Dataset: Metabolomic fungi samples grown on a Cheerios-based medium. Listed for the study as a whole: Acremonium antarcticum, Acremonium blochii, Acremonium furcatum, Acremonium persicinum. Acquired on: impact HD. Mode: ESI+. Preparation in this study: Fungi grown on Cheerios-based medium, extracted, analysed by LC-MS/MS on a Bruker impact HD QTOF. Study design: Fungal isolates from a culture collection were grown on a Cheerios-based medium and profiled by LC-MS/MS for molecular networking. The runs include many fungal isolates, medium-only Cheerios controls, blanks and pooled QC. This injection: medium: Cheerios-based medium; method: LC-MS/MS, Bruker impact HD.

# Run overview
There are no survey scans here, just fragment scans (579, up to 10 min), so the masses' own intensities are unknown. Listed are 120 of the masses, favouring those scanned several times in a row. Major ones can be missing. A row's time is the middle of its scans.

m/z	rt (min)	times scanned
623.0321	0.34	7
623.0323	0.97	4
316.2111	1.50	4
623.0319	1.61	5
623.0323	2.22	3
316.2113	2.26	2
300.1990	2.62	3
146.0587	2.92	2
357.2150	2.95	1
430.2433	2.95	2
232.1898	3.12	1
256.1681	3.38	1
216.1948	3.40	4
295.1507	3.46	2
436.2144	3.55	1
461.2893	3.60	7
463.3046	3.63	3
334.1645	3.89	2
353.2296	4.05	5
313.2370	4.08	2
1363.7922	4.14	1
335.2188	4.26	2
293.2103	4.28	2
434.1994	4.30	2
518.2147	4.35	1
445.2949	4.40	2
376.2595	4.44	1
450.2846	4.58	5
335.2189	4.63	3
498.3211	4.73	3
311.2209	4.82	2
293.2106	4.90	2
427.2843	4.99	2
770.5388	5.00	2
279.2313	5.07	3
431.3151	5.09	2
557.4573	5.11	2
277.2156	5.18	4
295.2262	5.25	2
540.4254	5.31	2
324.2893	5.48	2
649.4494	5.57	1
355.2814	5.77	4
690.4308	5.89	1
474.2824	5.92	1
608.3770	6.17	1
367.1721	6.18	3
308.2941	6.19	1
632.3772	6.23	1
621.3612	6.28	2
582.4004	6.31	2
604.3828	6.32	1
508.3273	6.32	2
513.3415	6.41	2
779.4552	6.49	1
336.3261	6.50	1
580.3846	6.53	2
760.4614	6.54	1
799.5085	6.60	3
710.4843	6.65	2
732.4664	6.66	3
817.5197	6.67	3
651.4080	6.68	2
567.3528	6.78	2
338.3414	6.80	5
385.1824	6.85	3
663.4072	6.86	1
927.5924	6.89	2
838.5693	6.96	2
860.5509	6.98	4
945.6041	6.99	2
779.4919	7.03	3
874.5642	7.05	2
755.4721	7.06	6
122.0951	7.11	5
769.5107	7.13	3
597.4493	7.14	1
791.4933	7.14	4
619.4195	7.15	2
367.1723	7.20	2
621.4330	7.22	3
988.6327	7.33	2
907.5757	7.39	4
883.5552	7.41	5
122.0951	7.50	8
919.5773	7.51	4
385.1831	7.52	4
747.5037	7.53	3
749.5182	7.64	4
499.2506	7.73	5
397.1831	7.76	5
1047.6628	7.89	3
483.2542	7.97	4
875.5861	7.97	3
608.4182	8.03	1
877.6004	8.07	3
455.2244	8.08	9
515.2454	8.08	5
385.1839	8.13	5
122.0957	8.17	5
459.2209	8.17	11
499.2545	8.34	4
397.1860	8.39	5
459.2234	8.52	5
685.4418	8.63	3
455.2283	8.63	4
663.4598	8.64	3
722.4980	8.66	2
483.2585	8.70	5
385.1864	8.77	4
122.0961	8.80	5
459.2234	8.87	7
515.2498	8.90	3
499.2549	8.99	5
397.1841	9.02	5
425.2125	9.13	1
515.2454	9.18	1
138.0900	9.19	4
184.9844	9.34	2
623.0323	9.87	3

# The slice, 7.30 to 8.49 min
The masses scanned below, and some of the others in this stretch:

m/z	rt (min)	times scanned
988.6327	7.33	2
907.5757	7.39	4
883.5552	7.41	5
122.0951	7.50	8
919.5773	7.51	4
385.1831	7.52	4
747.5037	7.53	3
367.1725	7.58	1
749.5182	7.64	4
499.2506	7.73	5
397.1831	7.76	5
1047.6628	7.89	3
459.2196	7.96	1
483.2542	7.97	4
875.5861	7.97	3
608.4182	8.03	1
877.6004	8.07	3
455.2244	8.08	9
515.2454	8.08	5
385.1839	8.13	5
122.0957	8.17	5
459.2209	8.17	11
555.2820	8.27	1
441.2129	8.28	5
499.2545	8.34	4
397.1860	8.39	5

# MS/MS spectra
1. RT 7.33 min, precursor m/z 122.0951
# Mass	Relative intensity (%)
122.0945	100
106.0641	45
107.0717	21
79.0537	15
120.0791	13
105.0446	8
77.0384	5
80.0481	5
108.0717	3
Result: C8H12N+; most likely C8H11N as [M+H]+. No structure assigned. (p = 0.89).
Peaks:
  122.0945 = C8H12N+ (precursor)
  107.0717 = C7H9N+•
  106.0641 = C7H8N+
  80.0481 = C5H6N+
  79.0537 = C6H7+
  77.0384 = C6H5+
Ranked candidates for C8H11N [M+H]+:
  2,4,6-Trimethylpyridine, Cc1cc(C)nc(C)c1, p=21%
  3,5-Xylidine, Cc1cc(C)cc(N)c1, p=4%
  2,3-Xylidine, Cc1cccc(N)c1C, p=3%
  2,4-Dimethylaniline, Cc1ccc(N)c(C)c1, p=3%
  not listed, p=69%

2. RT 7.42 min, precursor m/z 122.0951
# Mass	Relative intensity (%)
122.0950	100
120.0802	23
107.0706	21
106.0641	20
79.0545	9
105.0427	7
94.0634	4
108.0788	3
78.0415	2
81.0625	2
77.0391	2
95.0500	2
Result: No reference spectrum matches. No formula scored well. Neutral losses: C2H4 to 94.0634. By mass alone: 120.0802 C8H10N+, 108.0788 C7H10N+, 106.0641 C7H8N+, 94.0634 C6H8N+.

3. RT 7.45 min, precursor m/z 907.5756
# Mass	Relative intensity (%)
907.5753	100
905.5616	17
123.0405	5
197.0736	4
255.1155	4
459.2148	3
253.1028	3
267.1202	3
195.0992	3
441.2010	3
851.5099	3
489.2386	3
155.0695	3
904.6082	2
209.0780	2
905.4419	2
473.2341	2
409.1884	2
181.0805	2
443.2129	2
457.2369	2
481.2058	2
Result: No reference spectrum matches. No formula scored well. Neutral losses: C4H8 to 851.5099. By mass alone: 155.0695 C8H11O3+.

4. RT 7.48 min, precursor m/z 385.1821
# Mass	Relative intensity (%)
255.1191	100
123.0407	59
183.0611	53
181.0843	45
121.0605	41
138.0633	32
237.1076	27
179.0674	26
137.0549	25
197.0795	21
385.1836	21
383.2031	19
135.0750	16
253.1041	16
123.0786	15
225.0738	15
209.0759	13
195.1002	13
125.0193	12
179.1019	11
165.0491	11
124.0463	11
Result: Best ion formula, uncertain: C17H30NaO8+. (p = 0.60).
Peaks:
  385.1836 = C17H30NaO8+ (precursor)
  237.1076 = C11H18NaO4+
  209.0759 = C9H14NaO4+
  197.0795 = C10H13O4+
  195.1002 = C11H15O3+
  183.0611 = C7H12NaO4+
  181.0843 = C10H13O3+
  179.1019 = C9H16NaO2+
  125.0193 = C4H6NaO3+
  121.0605 = C6H10NaO+

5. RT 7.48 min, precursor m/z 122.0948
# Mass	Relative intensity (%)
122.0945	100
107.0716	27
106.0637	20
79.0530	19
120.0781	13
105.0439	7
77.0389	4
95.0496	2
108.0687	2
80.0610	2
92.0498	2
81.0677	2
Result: C8H12N+; most likely C8H11N as [M+H]+. No structure assigned. (p = 0.89).
Peaks:
  122.0945 = C8H12N+ (precursor)
  107.0716 = C7H9N+•
  106.0637 = C7H8N+
  79.0530 = C6H7+
Ranked candidates for C8H11N [M+H]+:
  2,4,6-Trimethylpyridine, Cc1cc(C)nc(C)c1, p=21%
  3,5-Xylidine, Cc1cc(C)cc(N)c1, p=4%
  2,3-Xylidine, Cc1cccc(N)c1C, p=3%
  2,4-Dimethylaniline, Cc1ccc(N)c(C)c1, p=3%
  not listed, p=69%

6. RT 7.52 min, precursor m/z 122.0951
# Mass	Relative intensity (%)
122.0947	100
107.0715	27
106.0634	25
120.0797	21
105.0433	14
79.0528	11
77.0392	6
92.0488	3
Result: C8H12N+; most likely C8H11N as [M+H]+. No structure assigned. (p = 0.89).
Peaks:
  122.0947 = C8H12N+ (precursor)
  107.0715 = C7H9N+•
  106.0634 = C7H8N+
  92.0488 = C6H6N+
  79.0528 = C6H7+
Ranked candidates for C8H11N [M+H]+:
  2,4,6-Trimethylpyridine, Cc1cc(C)nc(C)c1, p=21%
  3,5-Xylidine, Cc1cc(C)cc(N)c1, p=4%
  2,3-Xylidine, Cc1cccc(N)c1C, p=3%
  2,4-Dimethylaniline, Cc1ccc(N)c(C)c1, p=3%
  not listed, p=69%

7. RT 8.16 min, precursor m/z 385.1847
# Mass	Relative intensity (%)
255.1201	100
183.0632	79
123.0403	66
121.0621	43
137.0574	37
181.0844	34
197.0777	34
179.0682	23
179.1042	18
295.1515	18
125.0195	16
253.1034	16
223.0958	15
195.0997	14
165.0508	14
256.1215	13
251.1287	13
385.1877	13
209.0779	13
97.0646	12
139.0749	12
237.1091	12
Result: Best ion formula, uncertain: C17H30NaO8+. (p = 0.60).
Peaks:
  295.1515 = C16H23O5+
  255.1201 = C13H19O5+
  253.1034 = C11H18NaO5+
  209.0779 = C11H13O4+
  195.0997 = C11H15O3+
  183.0632 = C9H11O4+
  181.0844 = C10H13O3+
  179.1042 = C11H15O2+
  179.0682 = C10H11O3+
  165.0508 = C7H10NaO3+
  139.0749 = C8H11O2+
  137.0574 = C8H9O2+
  125.0195 = C4H6NaO3+
  121.0621 = C6H10NaO+
  97.0646 = C6H9O+

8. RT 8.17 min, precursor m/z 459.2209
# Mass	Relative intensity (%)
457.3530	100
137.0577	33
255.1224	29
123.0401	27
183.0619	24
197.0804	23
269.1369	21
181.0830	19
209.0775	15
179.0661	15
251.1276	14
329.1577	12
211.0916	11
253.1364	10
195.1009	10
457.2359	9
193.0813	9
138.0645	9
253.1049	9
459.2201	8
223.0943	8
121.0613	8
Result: Reads as magnesium adduct ion (MgC16H38N3O8Cl+). (p = 0.85)

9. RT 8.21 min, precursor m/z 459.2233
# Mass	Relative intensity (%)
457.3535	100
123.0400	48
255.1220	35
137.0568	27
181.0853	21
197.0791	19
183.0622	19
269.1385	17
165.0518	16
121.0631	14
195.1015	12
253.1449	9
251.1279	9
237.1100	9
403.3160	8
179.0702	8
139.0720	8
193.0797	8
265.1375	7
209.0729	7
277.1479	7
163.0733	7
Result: Reads as magnesium adduct ion (MgC16H38N3O8Cl+). (p = 0.85)

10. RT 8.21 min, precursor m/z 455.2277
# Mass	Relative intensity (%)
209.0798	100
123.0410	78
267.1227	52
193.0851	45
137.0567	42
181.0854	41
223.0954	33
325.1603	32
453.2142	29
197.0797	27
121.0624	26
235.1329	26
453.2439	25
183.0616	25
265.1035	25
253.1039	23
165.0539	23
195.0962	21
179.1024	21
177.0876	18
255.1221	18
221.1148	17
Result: C21H36NaO9+; most likely C21H36O9 as [M+Na]+. No structure assigned. (p = 0.81).
Peaks:
  265.1035 = C12H18NaO5+
  253.1039 = C13H17O5+
  223.0954 = C12H15O4+
  221.1148 = C13H17O3+
  209.0798 = C11H13O4+
  197.0797 = C10H13O4+
  195.0962 = C9H16NaO3+
  193.0851 = C11H13O3+
  183.0616 = C7H12NaO4+
  179.1024 = C9H16NaO2+
  177.0876 = C9H14NaO2+
  165.0539 = C9H9O3+
  137.0567 = C6H10NaO2+

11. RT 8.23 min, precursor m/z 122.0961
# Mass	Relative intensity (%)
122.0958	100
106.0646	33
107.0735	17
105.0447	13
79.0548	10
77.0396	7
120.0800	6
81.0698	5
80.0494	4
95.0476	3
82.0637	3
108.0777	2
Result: Composition C8H12N+; not identified further. A better scan would help confirm this.

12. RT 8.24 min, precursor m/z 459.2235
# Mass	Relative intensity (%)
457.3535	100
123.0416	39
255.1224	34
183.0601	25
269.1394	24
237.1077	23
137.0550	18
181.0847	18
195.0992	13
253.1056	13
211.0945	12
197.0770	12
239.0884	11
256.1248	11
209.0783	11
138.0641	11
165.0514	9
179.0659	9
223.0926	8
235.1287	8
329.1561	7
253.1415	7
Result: Reads as magnesium adduct ion (MgC16H38N3O8Cl+). (p = 0.85)

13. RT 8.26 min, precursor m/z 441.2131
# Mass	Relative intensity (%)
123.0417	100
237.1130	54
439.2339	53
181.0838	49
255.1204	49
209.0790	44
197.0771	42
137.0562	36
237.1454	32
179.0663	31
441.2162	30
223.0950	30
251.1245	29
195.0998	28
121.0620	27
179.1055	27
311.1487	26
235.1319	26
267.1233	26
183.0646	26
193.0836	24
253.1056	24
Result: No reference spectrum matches. No formula scored well.

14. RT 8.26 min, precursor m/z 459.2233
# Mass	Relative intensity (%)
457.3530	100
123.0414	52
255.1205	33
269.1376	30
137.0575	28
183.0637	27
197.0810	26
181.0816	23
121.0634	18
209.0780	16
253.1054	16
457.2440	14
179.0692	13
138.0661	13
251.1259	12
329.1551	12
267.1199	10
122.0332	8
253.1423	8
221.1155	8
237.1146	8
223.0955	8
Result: Reads as magnesium adduct ion (MgC16H38N3O8Cl+). (p = 0.85)

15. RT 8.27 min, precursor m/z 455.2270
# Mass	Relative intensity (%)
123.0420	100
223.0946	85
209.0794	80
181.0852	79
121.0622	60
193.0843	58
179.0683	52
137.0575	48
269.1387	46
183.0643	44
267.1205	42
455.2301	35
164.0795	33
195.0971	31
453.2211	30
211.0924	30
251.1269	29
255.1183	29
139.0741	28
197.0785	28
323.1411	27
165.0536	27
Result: Best ion formula, uncertain: C21H36NaO9+. A better scan would help confirm this. (p = 0.77).
Peaks:
  267.1205 = C14H19O5+
  255.1183 = C11H20NaO5+
  251.1269 = C14H19O4+
  223.0946 = C12H15O4+
  211.0924 = C9H16NaO4+
  209.0794 = C11H13O4+
  197.0785 = C10H13O4+
  195.0971 = C9H16NaO3+
  193.0843 = C11H13O3+
  183.0643 = C9H11O4+
  181.0852 = C10H13O3+
  179.0683 = C10H11O3+
  165.0536 = C9H9O3+
  139.0741 = C8H11O2+
  137.0575 = C8H9O2+
  121.0622 = C6H10NaO+

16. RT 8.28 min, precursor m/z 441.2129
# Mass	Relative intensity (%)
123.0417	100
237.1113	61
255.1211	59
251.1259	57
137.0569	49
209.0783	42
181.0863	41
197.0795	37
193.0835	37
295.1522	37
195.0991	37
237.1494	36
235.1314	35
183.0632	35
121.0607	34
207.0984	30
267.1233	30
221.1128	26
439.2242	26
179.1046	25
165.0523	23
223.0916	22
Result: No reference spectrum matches. Tentative formulas, best first: C23H29N4O5+, score 0.34. Neutral losses: C6H10O4 to 295.1522.

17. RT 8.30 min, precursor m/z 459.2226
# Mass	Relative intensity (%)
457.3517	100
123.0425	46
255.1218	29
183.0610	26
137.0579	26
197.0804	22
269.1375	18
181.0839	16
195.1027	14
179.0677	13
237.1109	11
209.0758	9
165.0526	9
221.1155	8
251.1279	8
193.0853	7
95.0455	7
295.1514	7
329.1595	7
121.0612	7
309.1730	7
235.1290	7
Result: Reads as magnesium adduct ion (MgC16H38N3O8Cl+). (p = 0.85)

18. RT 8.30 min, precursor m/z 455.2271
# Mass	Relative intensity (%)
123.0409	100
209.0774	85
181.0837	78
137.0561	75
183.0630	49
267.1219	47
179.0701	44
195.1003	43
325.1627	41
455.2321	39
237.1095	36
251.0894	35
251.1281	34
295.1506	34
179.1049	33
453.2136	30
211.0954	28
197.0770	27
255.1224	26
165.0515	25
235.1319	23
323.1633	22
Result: Best ion formula, uncertain: C21H36NaO9+. A better scan would help confirm this. (p = 0.74).
Peaks:
  325.1627 = C17H25O6+
  237.1095 = C13H17O4+
  235.1319 = C14H19O3+
  211.0954 = C11H15O4+
  209.0774 = C9H14NaO4+
  197.0770 = C8H14NaO4+
  195.1003 = C11H15O3+
  183.0630 = C9H11O4+
  181.0837 = C10H13O3+
  179.1049 = C11H15O2+
  165.0515 = C7H10NaO3+
  137.0561 = C6H10NaO2+

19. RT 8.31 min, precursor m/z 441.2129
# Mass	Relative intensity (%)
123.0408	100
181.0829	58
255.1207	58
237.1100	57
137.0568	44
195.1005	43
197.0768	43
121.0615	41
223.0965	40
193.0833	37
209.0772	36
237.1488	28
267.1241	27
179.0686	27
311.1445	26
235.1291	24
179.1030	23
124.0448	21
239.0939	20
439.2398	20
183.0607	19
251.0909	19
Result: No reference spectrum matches. Tentative formulas, best first: C23H29N4O5+, score 0.22.

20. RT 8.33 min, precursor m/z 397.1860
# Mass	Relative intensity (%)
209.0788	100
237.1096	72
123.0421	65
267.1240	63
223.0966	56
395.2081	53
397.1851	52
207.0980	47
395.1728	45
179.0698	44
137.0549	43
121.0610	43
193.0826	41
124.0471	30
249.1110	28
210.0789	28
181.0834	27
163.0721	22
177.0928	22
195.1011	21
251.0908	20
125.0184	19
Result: Reads as calcium adduct ion (CaC14H33N2O8+). (p = 0.69)

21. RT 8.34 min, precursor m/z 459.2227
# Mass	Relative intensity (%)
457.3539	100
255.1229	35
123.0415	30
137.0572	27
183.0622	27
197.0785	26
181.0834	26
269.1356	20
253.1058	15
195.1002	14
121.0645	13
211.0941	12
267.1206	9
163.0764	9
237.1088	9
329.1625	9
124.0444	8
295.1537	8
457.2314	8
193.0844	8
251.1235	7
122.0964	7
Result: Reads as magnesium adduct ion (MgC16H38N3O8Cl+). (p = 0.85)

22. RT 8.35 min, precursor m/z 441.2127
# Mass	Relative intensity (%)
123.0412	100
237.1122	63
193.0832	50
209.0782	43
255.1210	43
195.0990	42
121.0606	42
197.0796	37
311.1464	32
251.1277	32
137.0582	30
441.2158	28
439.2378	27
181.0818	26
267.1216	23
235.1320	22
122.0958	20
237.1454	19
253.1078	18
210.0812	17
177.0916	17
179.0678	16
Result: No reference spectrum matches. Tentative formulas, best first: C23H29N4O5+, score 0.38. By mass alone: 122.0958 C8H12N+.

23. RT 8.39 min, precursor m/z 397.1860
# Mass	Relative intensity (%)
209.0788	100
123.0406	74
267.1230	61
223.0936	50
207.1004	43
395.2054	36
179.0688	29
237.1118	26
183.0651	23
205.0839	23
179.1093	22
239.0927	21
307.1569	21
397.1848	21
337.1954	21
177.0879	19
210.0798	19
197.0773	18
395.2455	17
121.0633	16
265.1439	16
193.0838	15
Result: Best ion formula, uncertain: C20H29O8+. A better scan would help confirm this.

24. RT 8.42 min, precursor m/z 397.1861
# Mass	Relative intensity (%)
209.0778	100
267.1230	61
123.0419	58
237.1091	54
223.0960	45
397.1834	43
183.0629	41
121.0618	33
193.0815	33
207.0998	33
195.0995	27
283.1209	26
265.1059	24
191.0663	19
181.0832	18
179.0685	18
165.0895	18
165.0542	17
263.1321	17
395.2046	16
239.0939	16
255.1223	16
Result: Reads as calcium adduct ion (CaC14H33N2O8+). (p = 0.69)

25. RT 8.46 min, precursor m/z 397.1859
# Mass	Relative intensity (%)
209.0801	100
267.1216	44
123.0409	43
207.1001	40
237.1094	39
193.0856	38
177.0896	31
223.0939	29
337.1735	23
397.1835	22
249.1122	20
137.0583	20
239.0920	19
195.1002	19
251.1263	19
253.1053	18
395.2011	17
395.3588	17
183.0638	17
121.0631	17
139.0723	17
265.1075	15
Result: Best ion formula, uncertain: C20H29O8+. A better scan would help confirm this.

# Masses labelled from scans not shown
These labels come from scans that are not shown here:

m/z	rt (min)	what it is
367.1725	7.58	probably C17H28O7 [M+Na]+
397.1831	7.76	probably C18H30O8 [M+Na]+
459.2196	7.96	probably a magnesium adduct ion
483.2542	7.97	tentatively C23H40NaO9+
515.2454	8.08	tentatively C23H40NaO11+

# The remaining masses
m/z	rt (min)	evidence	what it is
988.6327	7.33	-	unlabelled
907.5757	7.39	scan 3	unlabelled
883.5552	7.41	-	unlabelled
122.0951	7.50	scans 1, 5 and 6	probably C8H11N [M+H]+
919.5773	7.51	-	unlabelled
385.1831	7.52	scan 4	tentatively C17H30NaO8+
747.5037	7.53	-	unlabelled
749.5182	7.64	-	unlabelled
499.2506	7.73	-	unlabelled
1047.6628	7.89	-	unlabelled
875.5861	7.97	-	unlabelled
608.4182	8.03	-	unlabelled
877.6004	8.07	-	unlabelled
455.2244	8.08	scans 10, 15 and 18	probably C21H36O9 [M+Na]+
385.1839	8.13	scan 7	tentatively C17H30NaO8+
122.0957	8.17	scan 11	probably C8H12N+
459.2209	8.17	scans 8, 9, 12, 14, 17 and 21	probably a magnesium adduct ion
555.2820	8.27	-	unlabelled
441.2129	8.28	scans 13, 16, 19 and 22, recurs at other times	unlabelled (perhaps background, or a peak's tail)
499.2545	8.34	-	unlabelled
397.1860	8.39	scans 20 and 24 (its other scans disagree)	probably a calcium adduct ion